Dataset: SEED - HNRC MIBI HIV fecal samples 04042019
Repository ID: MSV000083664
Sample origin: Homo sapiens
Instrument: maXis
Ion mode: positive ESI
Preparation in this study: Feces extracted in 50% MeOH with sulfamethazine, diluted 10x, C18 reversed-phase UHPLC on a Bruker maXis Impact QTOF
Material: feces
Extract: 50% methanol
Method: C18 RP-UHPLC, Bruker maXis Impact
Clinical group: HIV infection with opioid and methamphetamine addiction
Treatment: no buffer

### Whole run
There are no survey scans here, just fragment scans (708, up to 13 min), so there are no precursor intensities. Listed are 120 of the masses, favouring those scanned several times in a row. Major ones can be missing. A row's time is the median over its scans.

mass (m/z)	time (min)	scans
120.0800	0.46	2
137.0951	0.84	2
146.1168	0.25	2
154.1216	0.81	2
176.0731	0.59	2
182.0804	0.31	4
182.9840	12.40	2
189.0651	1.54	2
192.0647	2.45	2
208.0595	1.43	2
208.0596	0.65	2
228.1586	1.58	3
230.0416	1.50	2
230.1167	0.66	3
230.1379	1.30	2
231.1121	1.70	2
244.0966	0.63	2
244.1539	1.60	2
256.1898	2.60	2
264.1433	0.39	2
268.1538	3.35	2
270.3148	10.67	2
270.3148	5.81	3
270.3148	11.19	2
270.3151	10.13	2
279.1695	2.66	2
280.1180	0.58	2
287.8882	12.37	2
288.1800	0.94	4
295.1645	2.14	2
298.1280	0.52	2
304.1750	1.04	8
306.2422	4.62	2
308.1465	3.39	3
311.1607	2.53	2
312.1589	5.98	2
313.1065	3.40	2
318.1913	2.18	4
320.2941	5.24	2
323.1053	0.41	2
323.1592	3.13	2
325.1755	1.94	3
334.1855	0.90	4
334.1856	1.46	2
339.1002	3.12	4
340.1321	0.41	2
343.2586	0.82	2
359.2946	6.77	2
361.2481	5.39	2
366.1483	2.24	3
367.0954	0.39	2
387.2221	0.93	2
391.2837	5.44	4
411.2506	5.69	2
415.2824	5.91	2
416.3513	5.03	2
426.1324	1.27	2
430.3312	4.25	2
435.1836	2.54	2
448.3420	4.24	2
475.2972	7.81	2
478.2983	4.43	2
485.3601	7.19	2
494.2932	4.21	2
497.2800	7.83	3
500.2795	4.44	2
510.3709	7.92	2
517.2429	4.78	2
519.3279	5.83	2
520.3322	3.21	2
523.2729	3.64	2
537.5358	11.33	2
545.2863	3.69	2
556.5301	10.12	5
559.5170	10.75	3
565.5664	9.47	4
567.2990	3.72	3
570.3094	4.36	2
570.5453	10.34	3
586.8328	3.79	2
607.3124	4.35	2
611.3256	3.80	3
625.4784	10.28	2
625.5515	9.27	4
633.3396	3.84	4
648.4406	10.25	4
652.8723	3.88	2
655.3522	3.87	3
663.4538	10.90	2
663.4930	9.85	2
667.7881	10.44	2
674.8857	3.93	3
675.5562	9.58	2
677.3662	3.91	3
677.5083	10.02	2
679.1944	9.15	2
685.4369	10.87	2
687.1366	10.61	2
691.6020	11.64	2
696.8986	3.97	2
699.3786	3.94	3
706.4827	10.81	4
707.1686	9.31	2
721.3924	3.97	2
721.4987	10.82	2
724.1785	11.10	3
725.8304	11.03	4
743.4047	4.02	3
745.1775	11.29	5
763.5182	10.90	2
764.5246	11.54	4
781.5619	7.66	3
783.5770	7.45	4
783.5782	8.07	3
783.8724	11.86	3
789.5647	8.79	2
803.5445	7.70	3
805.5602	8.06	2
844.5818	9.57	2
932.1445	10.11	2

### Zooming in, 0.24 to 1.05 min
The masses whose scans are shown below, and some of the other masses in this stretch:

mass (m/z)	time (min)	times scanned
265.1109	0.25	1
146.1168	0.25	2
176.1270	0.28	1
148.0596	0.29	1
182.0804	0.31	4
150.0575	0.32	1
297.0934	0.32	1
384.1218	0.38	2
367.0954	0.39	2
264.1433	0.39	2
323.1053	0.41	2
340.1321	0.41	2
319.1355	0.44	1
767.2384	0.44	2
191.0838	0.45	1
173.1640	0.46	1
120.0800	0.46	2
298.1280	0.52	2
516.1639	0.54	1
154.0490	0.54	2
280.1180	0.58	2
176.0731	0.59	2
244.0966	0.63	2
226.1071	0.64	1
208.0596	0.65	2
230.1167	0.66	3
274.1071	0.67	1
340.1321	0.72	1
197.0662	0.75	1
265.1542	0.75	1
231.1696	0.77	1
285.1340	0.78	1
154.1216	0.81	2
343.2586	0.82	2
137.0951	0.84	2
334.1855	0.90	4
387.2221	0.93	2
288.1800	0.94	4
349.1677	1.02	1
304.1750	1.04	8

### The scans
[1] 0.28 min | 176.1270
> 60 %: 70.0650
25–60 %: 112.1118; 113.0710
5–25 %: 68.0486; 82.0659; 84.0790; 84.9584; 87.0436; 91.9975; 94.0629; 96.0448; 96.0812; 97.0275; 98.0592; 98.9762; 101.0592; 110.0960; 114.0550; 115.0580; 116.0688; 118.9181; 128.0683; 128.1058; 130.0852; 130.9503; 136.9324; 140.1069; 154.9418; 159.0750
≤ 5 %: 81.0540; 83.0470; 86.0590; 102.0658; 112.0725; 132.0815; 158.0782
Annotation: C8H18NO3+; most likely C8H17NO3 as [M+H]+. No structure assigned. This scan alone may not settle the call.
Assigned peaks:
- 140.1069 = C8H14NO+ (2 H2O lost)
- 130.0852 = C6H12NO2+ (C2H6O lost)
- 128.1058 = C7H14NO+ (CH4O2 lost)
- 114.0550 = C5H8NO2+
- 112.1118 = C7H14N+ (CH2O2 + H2O lost)
- 110.0960 = C7H12N+
- 101.0592 = C5H9O2+ (C3H9NO lost)
- 98.0592 = C5H8NO+
- 96.0448 = C5H6NO+
- 87.0436 = C4H7O2+ (C4H11NO lost)
- 86.0590 = C4H8NO+ (C4H10O2 lost)
- 70.0650 = C4H8N+
- 68.0486 = C4H6N+

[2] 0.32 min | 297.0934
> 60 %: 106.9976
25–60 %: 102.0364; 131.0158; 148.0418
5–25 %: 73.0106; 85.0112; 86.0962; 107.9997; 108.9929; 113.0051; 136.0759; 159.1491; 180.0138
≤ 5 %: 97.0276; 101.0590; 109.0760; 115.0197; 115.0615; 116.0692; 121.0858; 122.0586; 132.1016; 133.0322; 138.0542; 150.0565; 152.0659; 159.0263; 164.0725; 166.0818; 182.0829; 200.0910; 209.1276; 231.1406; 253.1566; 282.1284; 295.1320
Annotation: [M+H]+ of C10H20N2O4S2, probably Penicillamine disulfide, CC(C)(SSC(C)(C)C(N)C(=O)O)C(N)C(=O)O.
Structure candidates for C10H20N2O4S2 [M+H]+, most likely first:
- Penicillamine disulfide, CC(C)(SSC(C)(C)C(N)C(=O)O)C(N)C(=O)O, p=89%
- something else, p=11%
Assigned peaks:
- 200.0910 = C9H14NO4+
- 180.0138 = C5H10NO2S2+ (piece *SSC(C)(C)C(N)C(=O)O)
- 159.1491 = C8H19N2O+
- 159.0263 = C10H7S+
- 150.0565 = C5H12NO2S+ (piece *SC(C)(C)C(N)C(=O)O)
- 148.0418 = C5H10NO2S+ (piece *SC(C)(C)C(N)C(=O)O)
- 131.0158 = C5H7O2S+
- 113.0051 = C5H5OS+
- 106.9976 = C3H7S2+
- 102.0364 = C4H8NS+
- 101.0590 = C5H9O2+
- 86.0962 = C5H12N+
- 73.0106 = C3H5S+

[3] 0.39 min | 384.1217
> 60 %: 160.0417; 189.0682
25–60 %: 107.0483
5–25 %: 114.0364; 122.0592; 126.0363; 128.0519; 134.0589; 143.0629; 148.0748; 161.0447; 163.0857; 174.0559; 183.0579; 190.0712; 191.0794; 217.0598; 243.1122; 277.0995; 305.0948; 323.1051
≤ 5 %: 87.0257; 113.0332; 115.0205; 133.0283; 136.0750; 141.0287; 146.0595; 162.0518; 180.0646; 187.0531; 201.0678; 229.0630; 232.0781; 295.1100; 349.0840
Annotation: [M+H]+ of C16H21N3O6S; a weak lead is amoxicilloic acid, CC1(C)SC(C(NC(=O)C(N)c2ccc(O)cc2)C(=O)O)NC1C(=O)O or something close to it.
Assigned peaks:
- 323.1051 = C15H19N2O4S+ (CH3NO2 lost)
- 305.0948 = C15H17N2O3S+ (CH5NO3 lost)
- 277.0995 = C14H17N2O2S+
- 243.1122 = C14H15N2O2+
- 217.0598 = C11H9N2O3+
- 191.0794 = C10H11N2O2+
- 183.0579 = C8H11N2OS+
- 163.0857 = C9H11N2O+
- 160.0417 = C6H10NO2S+
- 148.0748 = C9H10NO+
- 143.0629 = C6H11N2S+
- 136.0750 = C8H10NO+
- 134.0589 = C8H8NO+
- 133.0283 = C8H5O2+
- 128.0519 = C6H10NS+
- 126.0363 = C6H8NS+
- 122.0592 = C7H8NO+
- 114.0364 = C5H8NS+
- 107.0483 = C7H7O+
- 87.0257 = C4H7S+

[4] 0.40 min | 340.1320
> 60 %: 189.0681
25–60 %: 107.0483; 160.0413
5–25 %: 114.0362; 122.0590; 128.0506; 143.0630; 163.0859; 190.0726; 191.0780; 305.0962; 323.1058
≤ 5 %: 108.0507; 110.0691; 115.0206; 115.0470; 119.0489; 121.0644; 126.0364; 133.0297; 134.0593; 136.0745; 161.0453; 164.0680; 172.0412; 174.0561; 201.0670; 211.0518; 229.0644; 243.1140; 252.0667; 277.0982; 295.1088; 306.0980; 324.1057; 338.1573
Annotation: Tentatively CC1(C)SC(CNC(=O)C(N)c2ccc(O)cc2)NC1C(=O)O (C15H21N3O4S, [M+H]+).
Structure candidates for C15H21N3O4S [M+H]+, most likely first:
- CC1(C)SC(CNC(=O)C(N)c2ccc(O)cc2)NC1C(=O)O, p=62%
- something else, p=38%
Assigned peaks:
- 323.1058 = C15H19N2O4S+ (NH3 lost)
- 295.1088 = C14H19N2O3S+ (CH3NO lost)
- 201.0670 = C8H13N2O2S+
- 189.0681 = C7H13N2O2S+
- 163.0859 = C9H11N2O+
- 160.0413 = C6H10NO2S+
- 143.0630 = C6H11N2S+
- 136.0745 = C8H10NO+
- 126.0364 = C6H8NS+
- 122.0590 = C7H8NO+
- 114.0362 = C5H8NS+
- 107.0483 = C7H7O+

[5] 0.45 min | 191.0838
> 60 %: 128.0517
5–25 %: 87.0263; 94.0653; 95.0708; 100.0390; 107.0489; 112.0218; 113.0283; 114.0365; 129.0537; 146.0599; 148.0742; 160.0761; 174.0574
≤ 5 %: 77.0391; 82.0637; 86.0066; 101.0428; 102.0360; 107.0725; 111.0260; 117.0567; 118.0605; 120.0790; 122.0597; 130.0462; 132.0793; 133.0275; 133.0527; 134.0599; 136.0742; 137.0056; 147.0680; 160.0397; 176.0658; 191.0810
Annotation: Tentative composition C7H15N2O2S+.
Assigned peaks:
- 174.0574 = C7H12NO2S+ (NH3 lost)
- 128.0517 = C6H10NS+ (CH5NO2 lost)
- 122.0597 = C7H8NO+
- 114.0365 = C5H8NS+ (C2H7NO2 lost)
- 112.0218 = C5H6NS+
- 107.0489 = C7H7O+
- 100.0390 = C4H6NO2+ (C3H9NS lost)
- 94.0653 = C6H8N+
- 87.0263 = C4H7S+

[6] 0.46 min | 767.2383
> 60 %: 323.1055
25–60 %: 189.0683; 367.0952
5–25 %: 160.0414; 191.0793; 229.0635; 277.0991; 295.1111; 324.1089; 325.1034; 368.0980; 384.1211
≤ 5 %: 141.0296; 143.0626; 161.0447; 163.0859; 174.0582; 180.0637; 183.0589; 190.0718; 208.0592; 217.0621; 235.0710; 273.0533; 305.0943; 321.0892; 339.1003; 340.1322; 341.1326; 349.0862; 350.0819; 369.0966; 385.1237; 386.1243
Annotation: Elutes with scan 3, and together they fit one molecule, C16H21N3O6S, as [M+H]+ there and [2M+H]+ here. The ion is then C32H43N6O12S2+.
Assigned peaks:
- 160.0414 = C6H10NO2S+

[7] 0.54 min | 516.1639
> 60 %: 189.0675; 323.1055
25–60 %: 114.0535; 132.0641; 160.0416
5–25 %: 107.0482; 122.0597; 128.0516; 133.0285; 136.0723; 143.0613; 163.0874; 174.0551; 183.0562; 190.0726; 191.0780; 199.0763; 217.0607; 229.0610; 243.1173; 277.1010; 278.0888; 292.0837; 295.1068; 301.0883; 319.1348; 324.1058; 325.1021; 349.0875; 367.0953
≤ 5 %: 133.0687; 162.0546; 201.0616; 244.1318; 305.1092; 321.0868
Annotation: By mass alone: 132.0641 C5H10NO3+, 122.0597 C7H8NO+, 114.0535 C5H8NO2+.

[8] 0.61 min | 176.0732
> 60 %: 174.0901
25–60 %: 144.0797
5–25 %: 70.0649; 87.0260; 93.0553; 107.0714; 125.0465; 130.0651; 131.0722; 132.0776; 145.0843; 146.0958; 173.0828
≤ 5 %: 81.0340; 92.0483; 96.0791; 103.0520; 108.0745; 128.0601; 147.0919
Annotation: By mass alone: 70.0649 C4H8N+.

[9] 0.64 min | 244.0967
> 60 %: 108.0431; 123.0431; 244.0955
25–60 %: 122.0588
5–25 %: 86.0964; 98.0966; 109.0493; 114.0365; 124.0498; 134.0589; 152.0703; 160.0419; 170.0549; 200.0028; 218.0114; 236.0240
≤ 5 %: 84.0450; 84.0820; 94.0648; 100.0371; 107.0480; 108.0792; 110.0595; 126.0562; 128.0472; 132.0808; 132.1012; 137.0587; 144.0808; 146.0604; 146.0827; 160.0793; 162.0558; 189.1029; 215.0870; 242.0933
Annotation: C14H14NO3+; most likely C14H13NO3 as [M+H]+. No structure assigned.
Assigned peaks:
- 152.0703 = C8H10NO2+ (C6H4O lost)
- 134.0589 = C8H8NO+
- 123.0431 = C7H7O2+
- 122.0588 = C7H8NO+
- 108.0431 = C6H6NO+

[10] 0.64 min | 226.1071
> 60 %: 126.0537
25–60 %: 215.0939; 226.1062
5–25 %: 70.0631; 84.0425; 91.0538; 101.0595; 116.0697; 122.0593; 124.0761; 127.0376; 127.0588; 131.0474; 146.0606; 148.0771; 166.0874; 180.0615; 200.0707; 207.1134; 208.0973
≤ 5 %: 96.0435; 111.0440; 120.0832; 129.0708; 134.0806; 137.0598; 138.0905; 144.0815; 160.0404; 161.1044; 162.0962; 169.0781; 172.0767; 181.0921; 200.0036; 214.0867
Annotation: C11H16NO4+; most likely C11H15NO4 as [M+H]+. No structure assigned.
Assigned peaks:
- 226.1062 = C11H16NO4+ (precursor)
- 137.0598 = C8H9O2+ (C3H7NO2 lost)
- 134.0806 = C5H12NO3+ (C6H4O lost)
- 131.0474 = C9H7O+
- 127.0376 = C6H7O3+ (C5H9NO lost)
- 126.0537 = C6H8NO2+
- 122.0593 = C7H8NO+
- 116.0697 = C5H10NO2+
- 111.0440 = C6H7O2+
- 101.0595 = C5H9O2+
- 96.0435 = C5H6NO+
- 91.0538 = C7H7+

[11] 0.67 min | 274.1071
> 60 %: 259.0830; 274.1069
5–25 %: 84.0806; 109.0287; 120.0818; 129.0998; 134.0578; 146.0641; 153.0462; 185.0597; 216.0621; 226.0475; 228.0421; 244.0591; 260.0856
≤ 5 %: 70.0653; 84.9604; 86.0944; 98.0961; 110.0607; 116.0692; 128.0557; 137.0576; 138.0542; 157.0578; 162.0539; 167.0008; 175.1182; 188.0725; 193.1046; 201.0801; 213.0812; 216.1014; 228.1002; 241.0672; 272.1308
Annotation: C15H16NO4+; most likely C15H15NO4 as [M+H]+. No structure assigned.
Assigned peaks:
- 274.1069 = C15H16NO4+ (precursor)
- 259.0830 = C14H13NO4+•
- 244.0591 = C13H10NO4+ (C2H6 lost)
- 228.1002 = C14H14NO2+ (CH2O2 lost)
- 226.0475 = C13H8NO3+
- 216.1014 = C13H14NO2+ (C2H2O2 lost)
- 185.0597 = C12H9O2+ (C3H7NO2 lost)
- 162.0539 = C9H8NO2+
- 138.0542 = C7H8NO2+
- 116.0692 = C5H10NO2+
- 109.0287 = C6H5O2+
- 84.0806 = C5H10N+
- 70.0653 = C4H8N+

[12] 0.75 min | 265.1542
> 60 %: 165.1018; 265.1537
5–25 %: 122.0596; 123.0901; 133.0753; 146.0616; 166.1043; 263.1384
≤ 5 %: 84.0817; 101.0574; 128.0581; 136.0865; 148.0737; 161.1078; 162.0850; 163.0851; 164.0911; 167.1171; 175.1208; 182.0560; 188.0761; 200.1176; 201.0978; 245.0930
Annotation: Tentative composition C14H21N2O3+. This spectrum alone may not be enough to confirm it.
Assigned peaks:
- 265.1537 = C14H21N2O3+ (precursor)
- 167.1171 = C9H15N2O+ (C5H6O2 lost)
- 165.1018 = C9H13N2O+
- 163.0851 = C9H11N2O+
- 133.0753 = C8H9N2+
- 123.0901 = C7H11N2+
- 122.0596 = C7H8NO+

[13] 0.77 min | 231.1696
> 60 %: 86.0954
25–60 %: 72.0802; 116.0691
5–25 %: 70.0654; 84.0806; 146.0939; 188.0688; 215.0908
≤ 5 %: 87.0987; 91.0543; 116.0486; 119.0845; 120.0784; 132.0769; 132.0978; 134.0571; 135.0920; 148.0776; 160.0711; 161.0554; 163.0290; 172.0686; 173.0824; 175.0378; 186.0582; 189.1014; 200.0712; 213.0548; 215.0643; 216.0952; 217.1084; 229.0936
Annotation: [M+H]+ of C11H22N2O3; a weak lead is H-Ile-Val-OH, CCC(C)C(N)C(=O)NC(C(=O)O)C(C)C or something close to it. Likely class: Carboxylic acids and derivatives.
Structure candidates for C11H22N2O3 [M+H]+, most likely first:
- H-Ile-Val-OH, CCC(C)C(N)C(=O)NC(C(=O)O)C(C)C, p=11%
- Leucylvaline, CC(C)CC(N)C(=O)NC(C(=O)O)C(C)C, p=9%
- something else, p=80%
Assigned peaks:
- 116.0691 = C5H10NO2+
- 86.0954 = C5H12N+
- 84.0806 = C5H10N+
- 72.0802 = C4H10N+
- 70.0654 = C4H8N+

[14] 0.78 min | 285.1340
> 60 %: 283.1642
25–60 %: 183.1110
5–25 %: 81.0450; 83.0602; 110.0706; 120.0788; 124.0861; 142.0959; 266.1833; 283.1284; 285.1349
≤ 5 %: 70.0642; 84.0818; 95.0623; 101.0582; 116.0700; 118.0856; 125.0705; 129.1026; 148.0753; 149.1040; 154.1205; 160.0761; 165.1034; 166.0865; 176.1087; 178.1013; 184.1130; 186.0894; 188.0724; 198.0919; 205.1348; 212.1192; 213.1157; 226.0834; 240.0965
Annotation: By mass alone: 83.0602 C4H7N2+, 81.0450 C4H5N2+.

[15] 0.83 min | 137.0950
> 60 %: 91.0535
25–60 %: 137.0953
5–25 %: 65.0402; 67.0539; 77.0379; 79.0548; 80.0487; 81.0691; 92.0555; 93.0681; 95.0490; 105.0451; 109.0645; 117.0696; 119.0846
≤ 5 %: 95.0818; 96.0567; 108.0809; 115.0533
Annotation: Tentative composition C9H13O+.
Assigned peaks:
- 137.0953 = C9H13O+ (precursor)
- 119.0846 = C9H11+ (H2O lost)
- 109.0645 = C7H9O+ (C2H4 lost)
- 95.0490 = C6H7O+ (C3H6 lost)
- 91.0535 = C7H7+ (C2H6O lost)
- 81.0691 = C6H9+ (C3H4O lost)
- 79.0548 = C6H7+ (C3H6O lost)
- 77.0379 = C6H5+ (C3H8O lost)
- 67.0539 = C5H7+ (C4H6O lost)

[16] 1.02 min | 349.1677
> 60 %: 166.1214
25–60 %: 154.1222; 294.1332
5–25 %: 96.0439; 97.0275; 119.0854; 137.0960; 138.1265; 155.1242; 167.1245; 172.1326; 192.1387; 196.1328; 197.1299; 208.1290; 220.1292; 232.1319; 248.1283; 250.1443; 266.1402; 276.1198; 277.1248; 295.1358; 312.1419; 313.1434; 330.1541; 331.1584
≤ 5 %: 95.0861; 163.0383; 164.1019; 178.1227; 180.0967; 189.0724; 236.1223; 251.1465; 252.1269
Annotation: C15H26NO8+; most likely C15H25NO8 as [M+H]+. No structure assigned. What was isolated is the M+1 isotope of that ion.

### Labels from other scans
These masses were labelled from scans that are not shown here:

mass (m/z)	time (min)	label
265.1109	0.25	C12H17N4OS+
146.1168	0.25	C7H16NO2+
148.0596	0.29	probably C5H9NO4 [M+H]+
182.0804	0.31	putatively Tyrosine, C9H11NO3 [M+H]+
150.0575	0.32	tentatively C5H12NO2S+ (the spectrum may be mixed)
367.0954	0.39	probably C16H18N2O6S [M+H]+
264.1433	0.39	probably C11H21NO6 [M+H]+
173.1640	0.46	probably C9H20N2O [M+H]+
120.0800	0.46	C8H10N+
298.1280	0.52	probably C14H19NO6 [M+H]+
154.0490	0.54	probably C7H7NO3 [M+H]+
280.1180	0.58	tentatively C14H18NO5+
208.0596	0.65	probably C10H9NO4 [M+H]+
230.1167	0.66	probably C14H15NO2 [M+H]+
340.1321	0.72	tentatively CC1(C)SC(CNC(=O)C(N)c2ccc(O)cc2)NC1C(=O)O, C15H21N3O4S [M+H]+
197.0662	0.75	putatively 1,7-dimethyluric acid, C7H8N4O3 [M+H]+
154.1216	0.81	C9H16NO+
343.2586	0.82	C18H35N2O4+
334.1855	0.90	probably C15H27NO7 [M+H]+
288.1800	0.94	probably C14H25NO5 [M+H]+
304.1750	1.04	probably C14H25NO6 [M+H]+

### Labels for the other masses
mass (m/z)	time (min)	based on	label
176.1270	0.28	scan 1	probably C8H17NO3 [M+H]+
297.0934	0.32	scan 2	likely Penicillamine disulfide, C10H20N2O4S2 [M+H]+
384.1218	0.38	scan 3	tentatively amoxicilloic acid or an isomer, C16H21N3O6S [M+H]+
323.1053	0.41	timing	probably [M+H-NH3]+ of the molecule that gives 340.1321 (tentatively CC1(C)SC(CNC(=O)C(N)c2ccc(O)cc2)NC1C(=O)O)
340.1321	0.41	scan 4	tentatively CC1(C)SC(CNC(=O)C(N)c2ccc(O)cc2)NC1C(=O)O, C15H21N3O4S [M+H]+
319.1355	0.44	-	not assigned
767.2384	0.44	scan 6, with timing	probably [2M+H]+ of the molecule that gives 384.1218 (tentatively amoxicilloic acid or an isomer)
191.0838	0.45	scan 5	tentatively C7H15N2O2S+
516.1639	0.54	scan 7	not assigned
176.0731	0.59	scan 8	not assigned
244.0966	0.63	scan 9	probably C14H13NO3 [M+H]+
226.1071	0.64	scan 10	probably C11H15NO4 [M+H]+
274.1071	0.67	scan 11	probably C15H15NO4 [M+H]+
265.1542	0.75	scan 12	tentatively C14H21N2O3+
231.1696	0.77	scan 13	tentatively H-Ile-Val-OH or an isomer, C11H22N2O3 [M+H]+
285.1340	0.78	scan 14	not assigned
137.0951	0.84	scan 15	tentatively C9H13O+
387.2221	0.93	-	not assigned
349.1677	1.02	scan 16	perhaps an isotope peak of C15H26NO8+

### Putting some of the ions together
- At 0.38 min, 2 masses probably come from one molecule, tentatively amoxicilloic acid or an isomer (C16H21N3O6S): 384.1218 [M+H]+ and 767.2384 [2M+H]+.
- At 0.41 min, 2 masses probably come from one molecule, tentatively CC1(C)SC(CNC(=O)C(N)c2ccc(O)cc2)NC1C(=O)O (C15H21N3O4S): 340.1321 [M+H]+ and 323.1053 [M+H-NH3]+.